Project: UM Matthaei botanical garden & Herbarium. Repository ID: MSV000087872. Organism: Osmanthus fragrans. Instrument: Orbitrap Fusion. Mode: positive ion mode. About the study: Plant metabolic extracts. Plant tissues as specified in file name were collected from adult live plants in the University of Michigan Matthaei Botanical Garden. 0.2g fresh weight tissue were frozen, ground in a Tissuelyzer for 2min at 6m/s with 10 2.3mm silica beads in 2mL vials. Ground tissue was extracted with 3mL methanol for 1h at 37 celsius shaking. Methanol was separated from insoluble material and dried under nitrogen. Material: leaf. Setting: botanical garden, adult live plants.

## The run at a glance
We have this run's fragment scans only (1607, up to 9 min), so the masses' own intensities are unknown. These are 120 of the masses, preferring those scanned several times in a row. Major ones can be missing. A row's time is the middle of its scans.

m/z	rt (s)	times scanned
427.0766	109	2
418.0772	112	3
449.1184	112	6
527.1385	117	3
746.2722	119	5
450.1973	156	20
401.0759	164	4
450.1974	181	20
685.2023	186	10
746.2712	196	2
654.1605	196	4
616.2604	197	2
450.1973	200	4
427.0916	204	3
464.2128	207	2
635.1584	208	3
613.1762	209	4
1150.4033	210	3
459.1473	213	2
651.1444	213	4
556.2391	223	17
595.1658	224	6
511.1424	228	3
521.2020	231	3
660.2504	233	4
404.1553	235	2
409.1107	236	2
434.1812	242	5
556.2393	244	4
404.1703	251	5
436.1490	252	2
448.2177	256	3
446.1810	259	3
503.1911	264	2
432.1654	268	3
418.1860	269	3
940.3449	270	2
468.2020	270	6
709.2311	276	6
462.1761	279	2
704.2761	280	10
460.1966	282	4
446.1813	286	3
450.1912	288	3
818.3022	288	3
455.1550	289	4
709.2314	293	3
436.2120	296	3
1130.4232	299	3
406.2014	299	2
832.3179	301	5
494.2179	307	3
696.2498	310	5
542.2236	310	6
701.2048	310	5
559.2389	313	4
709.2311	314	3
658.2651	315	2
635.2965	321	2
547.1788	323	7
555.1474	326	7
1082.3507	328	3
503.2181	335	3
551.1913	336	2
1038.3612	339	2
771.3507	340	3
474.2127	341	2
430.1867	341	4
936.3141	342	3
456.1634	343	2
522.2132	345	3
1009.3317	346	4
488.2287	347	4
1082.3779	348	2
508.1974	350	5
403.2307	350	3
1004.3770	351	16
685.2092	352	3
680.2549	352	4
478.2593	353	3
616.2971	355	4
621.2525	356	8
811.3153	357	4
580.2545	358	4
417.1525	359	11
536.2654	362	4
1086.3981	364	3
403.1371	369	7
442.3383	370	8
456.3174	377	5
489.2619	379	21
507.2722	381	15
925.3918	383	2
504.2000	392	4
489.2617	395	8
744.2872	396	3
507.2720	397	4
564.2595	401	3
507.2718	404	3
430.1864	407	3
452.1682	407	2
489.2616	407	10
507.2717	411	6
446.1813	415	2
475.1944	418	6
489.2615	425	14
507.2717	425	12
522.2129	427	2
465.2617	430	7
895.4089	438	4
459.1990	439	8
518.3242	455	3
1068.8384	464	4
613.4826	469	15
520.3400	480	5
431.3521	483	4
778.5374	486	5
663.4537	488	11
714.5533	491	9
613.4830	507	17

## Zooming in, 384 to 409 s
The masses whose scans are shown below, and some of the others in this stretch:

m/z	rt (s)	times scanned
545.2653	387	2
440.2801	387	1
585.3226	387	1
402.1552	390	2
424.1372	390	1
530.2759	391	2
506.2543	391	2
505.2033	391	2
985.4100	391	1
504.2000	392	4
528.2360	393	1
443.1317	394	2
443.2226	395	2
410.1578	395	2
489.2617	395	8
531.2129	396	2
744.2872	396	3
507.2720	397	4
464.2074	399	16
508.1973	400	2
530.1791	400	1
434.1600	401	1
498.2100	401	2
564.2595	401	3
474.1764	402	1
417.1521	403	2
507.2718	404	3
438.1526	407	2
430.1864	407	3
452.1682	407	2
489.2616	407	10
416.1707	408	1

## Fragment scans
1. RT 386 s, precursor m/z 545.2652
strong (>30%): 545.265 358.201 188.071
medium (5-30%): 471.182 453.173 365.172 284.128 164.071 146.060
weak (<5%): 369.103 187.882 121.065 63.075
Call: Formula candidates: C32H37N2O6+ 0.49. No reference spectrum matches.

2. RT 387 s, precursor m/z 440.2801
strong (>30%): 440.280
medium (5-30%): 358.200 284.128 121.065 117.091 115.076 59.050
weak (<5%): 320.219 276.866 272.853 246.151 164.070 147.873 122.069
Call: Ion formula probably C27H38NO4+. Estimated probability 0.64.
Peak assignments:
  440.280: C27H38NO4+ (precursor)
  284.128: C17H18NO3+ loss of C10H20O
  164.070: C9H10NO2+
  121.065: C8H9O+
  117.091: C6H13O2+
  115.076: C6H11O2+
  59.050: C3H7O+
Candidates for C27H37NO4 [M+H]+, with the chance of each:
  COc1ccc(CN(CCC(c2ccccc2OC)C2CCOC(C)(C)C2)C(C)=O)cc1 0.29
  COc1ccc(CN(CCC(c2ccc(OC)cc2)C2CCOC(C)(C)C2)C(C)=O)cc1 0.13
  COc1ccc(CN(CCC2(c3ccccc3OC)CCOC(C(C)C)C2)C(C)=O)cc1 0.04
  not listed 0.54

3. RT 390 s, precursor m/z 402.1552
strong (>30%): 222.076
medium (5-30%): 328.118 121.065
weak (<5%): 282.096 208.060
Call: Ion formula C21H24NO7+; adduct and structure open. Estimated probability 0.98.
Peak assignments:
  328.118: C18H18NO5+ loss of C3H6O2
  222.076: C11H12NO4+ loss of C10H12O3
  208.060: C10H10NO4+ loss of C11H14O3
  121.065: C8H9O+

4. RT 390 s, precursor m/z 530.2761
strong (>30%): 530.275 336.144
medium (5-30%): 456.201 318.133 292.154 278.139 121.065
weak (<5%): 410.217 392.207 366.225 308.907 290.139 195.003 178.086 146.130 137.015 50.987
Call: Low-mass fragments fit 121.065 C8H9O+. Formula candidates: C29H40NO8+ 0.37. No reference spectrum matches.

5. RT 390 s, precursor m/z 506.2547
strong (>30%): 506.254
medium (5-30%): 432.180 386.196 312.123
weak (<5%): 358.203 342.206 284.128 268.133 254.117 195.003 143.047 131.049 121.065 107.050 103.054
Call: Ion C30H36NO6+, likely [M+H]+ of C30H35NO6; structure open. Estimated probability 0.91. Class: Quinolines and derivatives.
Peak assignments:
  506.254: C30H36NO6+ (precursor)
  432.180: C26H26NO5+ loss of C4H10O
  386.196: C22H28NO5+ loss of C8H8O
  342.206: C21H28NO3+ loss of C9H8O3
  312.123: C18H18NO4+ loss of C12H18O2
  284.128: C17H18NO3+
  268.133: C17H18NO2+
  254.117: C16H16NO2+
  131.049: C9H7O+
  121.065: C8H9O+
  107.050: C7H7O+
  103.054: C8H7+

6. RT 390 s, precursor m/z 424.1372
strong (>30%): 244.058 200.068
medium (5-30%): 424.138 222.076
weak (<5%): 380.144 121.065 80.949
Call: Ion formula probably C21H23NNaO7+. Estimated probability 0.65.
Peak assignments:
  424.138: C21H23NNaO7+ (precursor)
  244.058: C11H11NNaO4+ loss of C10H12O3
  222.076: C11H12NO4+
  200.068: C10H11NNaO2+
  121.065: C8H9O+
Candidates for C21H23NO7 [M+Na]+, with the chance of each:
  CCOC(=O)N1CCc2cc(OC)c(O)cc2C1CC1=CC(=O)C(OC)=CC1=O 0.17
  not listed 0.83

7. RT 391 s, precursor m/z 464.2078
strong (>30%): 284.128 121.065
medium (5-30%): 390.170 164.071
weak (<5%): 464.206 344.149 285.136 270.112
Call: Ion formula C27H30NO6+; adduct and structure open. Estimated probability 0.90.
Peak assignments:
  464.206: C27H30NO6+ (precursor)
  390.170: C24H24NO4+ loss of C3H6O2
  284.128: C17H18NO3+ loss of C10H12O3
  164.071: C9H10NO2+
  121.065: C8H9O+

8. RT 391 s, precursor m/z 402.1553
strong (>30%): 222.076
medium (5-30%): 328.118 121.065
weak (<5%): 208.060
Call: Ion C21H24NO7+, likely [M+H]+ of C21H23NO7; structure open. Estimated probability 0.98.
Peak assignments:
  328.118: C18H18NO5+ loss of C3H6O2
  222.076: C11H12NO4+ loss of C10H12O3
  208.060: C10H10NO4+ loss of C11H14O3
  121.065: C8H9O+

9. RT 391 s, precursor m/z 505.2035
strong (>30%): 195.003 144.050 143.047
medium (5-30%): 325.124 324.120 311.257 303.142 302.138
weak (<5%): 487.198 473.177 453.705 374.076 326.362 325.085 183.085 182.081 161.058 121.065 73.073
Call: Ion C24H34NaO10+, likely [M+Na]+ of C24H34O10; structure open. Estimated probability 0.82. Class: Prenol lipids. This scan alone may not settle the call.
Peak assignments:
  324.120: C16H20O7+•
  303.142: C12H24NaO7+
  143.047: C8H8NaO+

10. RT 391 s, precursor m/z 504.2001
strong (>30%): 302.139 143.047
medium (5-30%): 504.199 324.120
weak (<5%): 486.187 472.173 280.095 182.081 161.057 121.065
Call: Formula candidates: C27H31NNaO7+ 0.49. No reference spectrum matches.

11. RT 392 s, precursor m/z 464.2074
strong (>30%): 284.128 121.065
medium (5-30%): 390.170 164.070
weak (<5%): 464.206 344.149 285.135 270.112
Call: Ion formula C27H30NO6+; adduct and structure open. Estimated probability 0.90.
Peak assignments:
  464.206: C27H30NO6+ (precursor)
  390.170: C24H24NO4+ loss of C3H6O2
  284.128: C17H18NO3+ loss of C10H12O3
  164.070: C9H10NO2+
  121.065: C8H9O+

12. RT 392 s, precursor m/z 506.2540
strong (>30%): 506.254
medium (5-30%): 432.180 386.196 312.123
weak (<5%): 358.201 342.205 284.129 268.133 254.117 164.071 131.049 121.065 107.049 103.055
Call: Ion C30H36NO6+, likely [M+H]+ of C30H35NO6; structure open. Estimated probability 0.91. Class: Quinolines and derivatives.
Peak assignments:
  506.254: C30H36NO6+ (precursor)
  432.180: C26H26NO5+ loss of C4H10O
  386.196: C22H28NO5+ loss of C8H8O
  358.201: C21H28NO4+ loss of C9H8O2
  312.123: C18H18NO4+ loss of C12H18O2
  284.129: C17H18NO3+
  268.133: C17H18NO2+
  254.117: C16H16NO2+
  164.071: C9H10NO2+
  131.049: C9H7O+
  121.065: C8H9O+
  107.049: C7H7O+
  103.055: C8H7+

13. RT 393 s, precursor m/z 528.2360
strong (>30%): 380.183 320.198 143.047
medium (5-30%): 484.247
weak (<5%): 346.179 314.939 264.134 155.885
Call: Comes out with scan 5, and the two masses fit one molecule, C30H35NO6, as [M+H]+ there and [M+Na]+ here. That would make the ion C30H35NNaO6+.
Peak assignments:
  484.247: C29H35NNaO4+ loss of CO2
  380.183: C21H27NNaO4+ loss of C9H8O2
  320.198: C20H27NNaO+
  143.047: C8H8NaO+

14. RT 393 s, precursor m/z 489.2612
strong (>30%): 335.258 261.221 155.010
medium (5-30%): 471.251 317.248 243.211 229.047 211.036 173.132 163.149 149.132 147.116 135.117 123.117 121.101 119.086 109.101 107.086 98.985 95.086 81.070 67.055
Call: Ion formula probably C24H42O8P+. Estimated probability 0.79. Class: Glycerophospholipids.
Peak assignments:
  471.251: C24H40O7P+ loss of H2O
  335.258: C21H35O3+ loss of C3H7O5P
  317.248: C21H33O2+ loss of C3H9O6P
  261.221: C18H29O+
  243.211: C18H27+
  229.047: C6H14O7P+
  211.036: C6H12O6P+
  173.132: C13H17+
  163.149: C12H19+
  155.010: C3H8O5P+
  149.132: C11H17+
  147.116: C11H15+
  135.117: C10H15+
  123.117: C9H15+
  121.101: C9H13+
  119.086: C9H11+
  109.101: C8H13+
  107.086: C8H11+
  98.985: H4O4P+
  95.086: C7H11+
  81.070: C6H9+
  67.055: C5H7+

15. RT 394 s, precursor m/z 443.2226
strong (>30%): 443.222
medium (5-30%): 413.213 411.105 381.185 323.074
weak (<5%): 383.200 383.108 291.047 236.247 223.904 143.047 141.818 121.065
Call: Ion formula C16H32N6NaO7+; adduct and structure open. This scan alone may not settle the call.

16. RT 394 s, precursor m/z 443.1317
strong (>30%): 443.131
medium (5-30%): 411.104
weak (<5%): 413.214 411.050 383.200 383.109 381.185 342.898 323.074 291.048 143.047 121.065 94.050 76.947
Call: Ion C21H24NaO9+, likely [M+Na]+ of C21H24O9; structure open. Estimated probability 0.87.
Peak assignments:
  443.131: C21H24NaO9+ (precursor)
  411.104: C20H20NaO8+ loss of CH4O
  323.074: C13H16NaO8+ loss of C8H8O
  291.048: C12H12NaO7+ loss of C9H12O2
  143.047: C8H8NaO+
  121.065: C8H9O+

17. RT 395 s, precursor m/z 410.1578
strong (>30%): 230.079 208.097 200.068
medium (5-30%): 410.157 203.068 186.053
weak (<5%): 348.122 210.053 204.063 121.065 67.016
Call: Ion C21H25NNaO6+, likely [M+Na]+ of C21H25NO6; structure open. Estimated probability 0.95.
Peak assignments:
  410.157: C21H25NNaO6+ (precursor)
  230.079: C11H13NNaO3+ loss of C10H12O3
  208.097: C11H14NO3+
  203.068: C10H12NaO3+
  200.068: C10H11NNaO2+
  186.053: C9H9NNaO2+

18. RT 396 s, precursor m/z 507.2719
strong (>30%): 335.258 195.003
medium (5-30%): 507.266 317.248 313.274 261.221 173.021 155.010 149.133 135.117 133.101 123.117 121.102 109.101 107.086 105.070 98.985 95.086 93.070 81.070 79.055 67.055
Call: Likely the lipid LPG 18:3 (C24H43O9P, [M+H]+). Estimated probability 0.79.
Peak assignments:
  507.266: C24H44O9P+ (precursor)
  335.258: C21H35O3+ loss of C3H9O6P
  317.248: C21H33O2+
  313.274: C19H37O3+ loss of C5H7O6P
  261.221: C18H29O+
  173.021: C3H10O6P+
  155.010: C3H8O5P+
  149.133: C11H17+
  135.117: C10H15+
  133.101: C10H13+
  123.117: C9H15+
  121.102: C9H13+
  109.101: C8H13+
  107.086: C8H11+
  105.070: C8H9+
  98.985: H4O4P+
  95.086: C7H11+
  93.070: C7H9+
  81.070: C6H9+
  79.055: C6H7+
  67.055: C5H7+

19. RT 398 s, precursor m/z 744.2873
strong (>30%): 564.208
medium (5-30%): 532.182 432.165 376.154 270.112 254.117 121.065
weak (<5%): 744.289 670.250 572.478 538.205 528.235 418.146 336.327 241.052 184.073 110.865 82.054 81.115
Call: Low-mass fragments fit 121.065 C8H9O+. Formula candidates: C37H46NO15+ 0.38. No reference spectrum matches.

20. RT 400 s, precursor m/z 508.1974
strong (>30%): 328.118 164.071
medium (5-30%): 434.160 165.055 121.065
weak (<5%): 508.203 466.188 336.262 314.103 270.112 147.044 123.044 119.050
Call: Ion formula probably C28H30NO8+. This scan alone may not settle the call. Estimated probability 0.68.
Peak assignments:
  508.203: C28H30NO8+ (precursor)
  434.160: C25H24NO6+ loss of C3H6O2
  328.118: C18H18NO5+ loss of C10H12O3
  165.055: C9H9O3+
  164.071: C9H10NO2+
  147.044: C9H7O2+
  123.044: C7H7O2+
  121.065: C8H9O+

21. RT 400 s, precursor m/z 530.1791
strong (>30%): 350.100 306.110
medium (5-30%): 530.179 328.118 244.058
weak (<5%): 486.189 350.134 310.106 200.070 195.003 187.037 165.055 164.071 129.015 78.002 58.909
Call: Formula candidates: C28H27F3NO6+ 0.20. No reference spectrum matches.

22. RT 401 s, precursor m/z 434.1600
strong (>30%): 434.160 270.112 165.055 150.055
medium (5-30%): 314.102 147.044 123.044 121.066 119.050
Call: Ion formula probably C25H24NO6+. Estimated probability 0.79.
Peak assignments:
  434.160: C25H24NO6+ (precursor)
  314.102: C17H16NO5+ loss of C8H8O
  270.112: C16H16NO3+ loss of C9H8O3
  165.055: C9H9O3+
  150.055: C8H8NO2+
  147.044: C9H7O2+
  123.044: C7H7O2+
  121.066: C8H9O+
  119.050: C8H7O+

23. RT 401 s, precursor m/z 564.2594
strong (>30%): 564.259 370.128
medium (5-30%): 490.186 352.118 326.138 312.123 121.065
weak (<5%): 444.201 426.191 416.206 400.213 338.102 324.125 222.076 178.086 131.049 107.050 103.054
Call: Formula candidates: C32H38NO8+ 0.81. Assuming C32H38NO8+: assigned ions: 490.186 C28H28NO7+, 370.128 C20H20NO6+, 352.118 C20H18NO5+, 326.138 C19H20NO4+, 312.123 C18H18NO4+, 121.065 C8H9O+. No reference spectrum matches.

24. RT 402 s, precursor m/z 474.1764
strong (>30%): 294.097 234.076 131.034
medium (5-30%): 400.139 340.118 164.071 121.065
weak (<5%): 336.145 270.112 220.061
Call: Level 4: C24H28NO9+.
Peak assignments:
  400.139: C21H22NO7+ loss of C3H6O2
  340.118: C19H18NO5+ loss of C5H10O4
  294.097: C14H16NO6+ loss of C10H12O3
  234.076: C12H12NO4+
  164.071: C9H10NO2+
  131.034: C5H7O4+
  121.065: C8H9O+

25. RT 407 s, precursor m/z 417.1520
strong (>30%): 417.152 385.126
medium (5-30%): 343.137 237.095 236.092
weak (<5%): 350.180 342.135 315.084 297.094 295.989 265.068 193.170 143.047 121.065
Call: Ion C20H26NaO8+, likely [M+Na]+ of C20H26O8; structure open. Estimated probability 0.98.
Peak assignments:
  417.152: C20H26NaO8+ (precursor)
  385.126: C19H22NaO7+ loss of CH4O

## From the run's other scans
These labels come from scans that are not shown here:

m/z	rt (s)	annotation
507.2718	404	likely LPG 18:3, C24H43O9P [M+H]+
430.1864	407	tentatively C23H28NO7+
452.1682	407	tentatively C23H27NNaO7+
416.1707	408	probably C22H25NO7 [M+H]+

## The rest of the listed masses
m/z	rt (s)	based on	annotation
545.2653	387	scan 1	not assigned
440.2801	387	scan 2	tentatively C27H38NO4+
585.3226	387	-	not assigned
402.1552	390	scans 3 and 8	probably C21H23NO7 [M+H]+
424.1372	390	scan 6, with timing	probably [M+Na]+ of the molecule that gives 402.1552 (C21H23NO7)
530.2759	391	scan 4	not assigned
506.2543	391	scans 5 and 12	probably C30H35NO6 [M+H]+
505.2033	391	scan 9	probably C24H34O10 [M+Na]+
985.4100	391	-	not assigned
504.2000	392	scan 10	not assigned
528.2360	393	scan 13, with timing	probably [M+Na]+ of the molecule that gives 506.2543 (C30H35NO6)
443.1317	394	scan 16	probably C21H24O9 [M+Na]+
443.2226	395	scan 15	probably C16H32N6NaO7+
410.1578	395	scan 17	probably C21H25NO6 [M+Na]+
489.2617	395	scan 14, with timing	probably [M+H-H2O]+ of the molecule that gives 507.2720 (likely LPG 18:3)
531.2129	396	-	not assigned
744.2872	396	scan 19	not assigned
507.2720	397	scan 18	likely LPG 18:3, C24H43O9P [M+H]+
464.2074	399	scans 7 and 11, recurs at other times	C27H30NO6+ (perhaps background, or a peak's tail)
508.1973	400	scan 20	tentatively C28H30NO8+
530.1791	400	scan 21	not assigned
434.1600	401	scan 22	tentatively C25H24NO6+
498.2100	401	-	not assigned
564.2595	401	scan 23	not assigned
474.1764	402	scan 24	C24H28NO9+
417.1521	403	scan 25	probably C20H26O8 [M+Na]+
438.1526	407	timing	probably [M+Na]+ of the molecule that gives 416.1707 (C22H25NO7)
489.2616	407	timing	probably [M+H-H2O]+ of the molecule that gives 507.2718 (likely LPG 18:3)

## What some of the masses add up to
- At 390 s, 2 masses probably come from one molecule, C21H23NO7: 402.1552 [M+H]+ and 424.1372 [M+Na]+.
- At 391 s, 2 masses probably come from one molecule, C30H35NO6: 506.2543 [M+H]+ and 528.2360 [M+Na]+.
- At 397 s, 2 masses probably come from one molecule, likely LPG 18:3 (C24H43O9P): 507.2720 [M+H]+ and 489.2617 [M+H-H2O]+.
- At 404 s, 2 masses probably come from one molecule, likely LPG 18:3 (C24H43O9P): 507.2718 [M+H]+ and 489.2616 [M+H-H2O]+.
- At 408 s, 2 masses probably come from one molecule, C22H25NO7: 416.1707 [M+H]+ and 438.1526 [M+Na]+.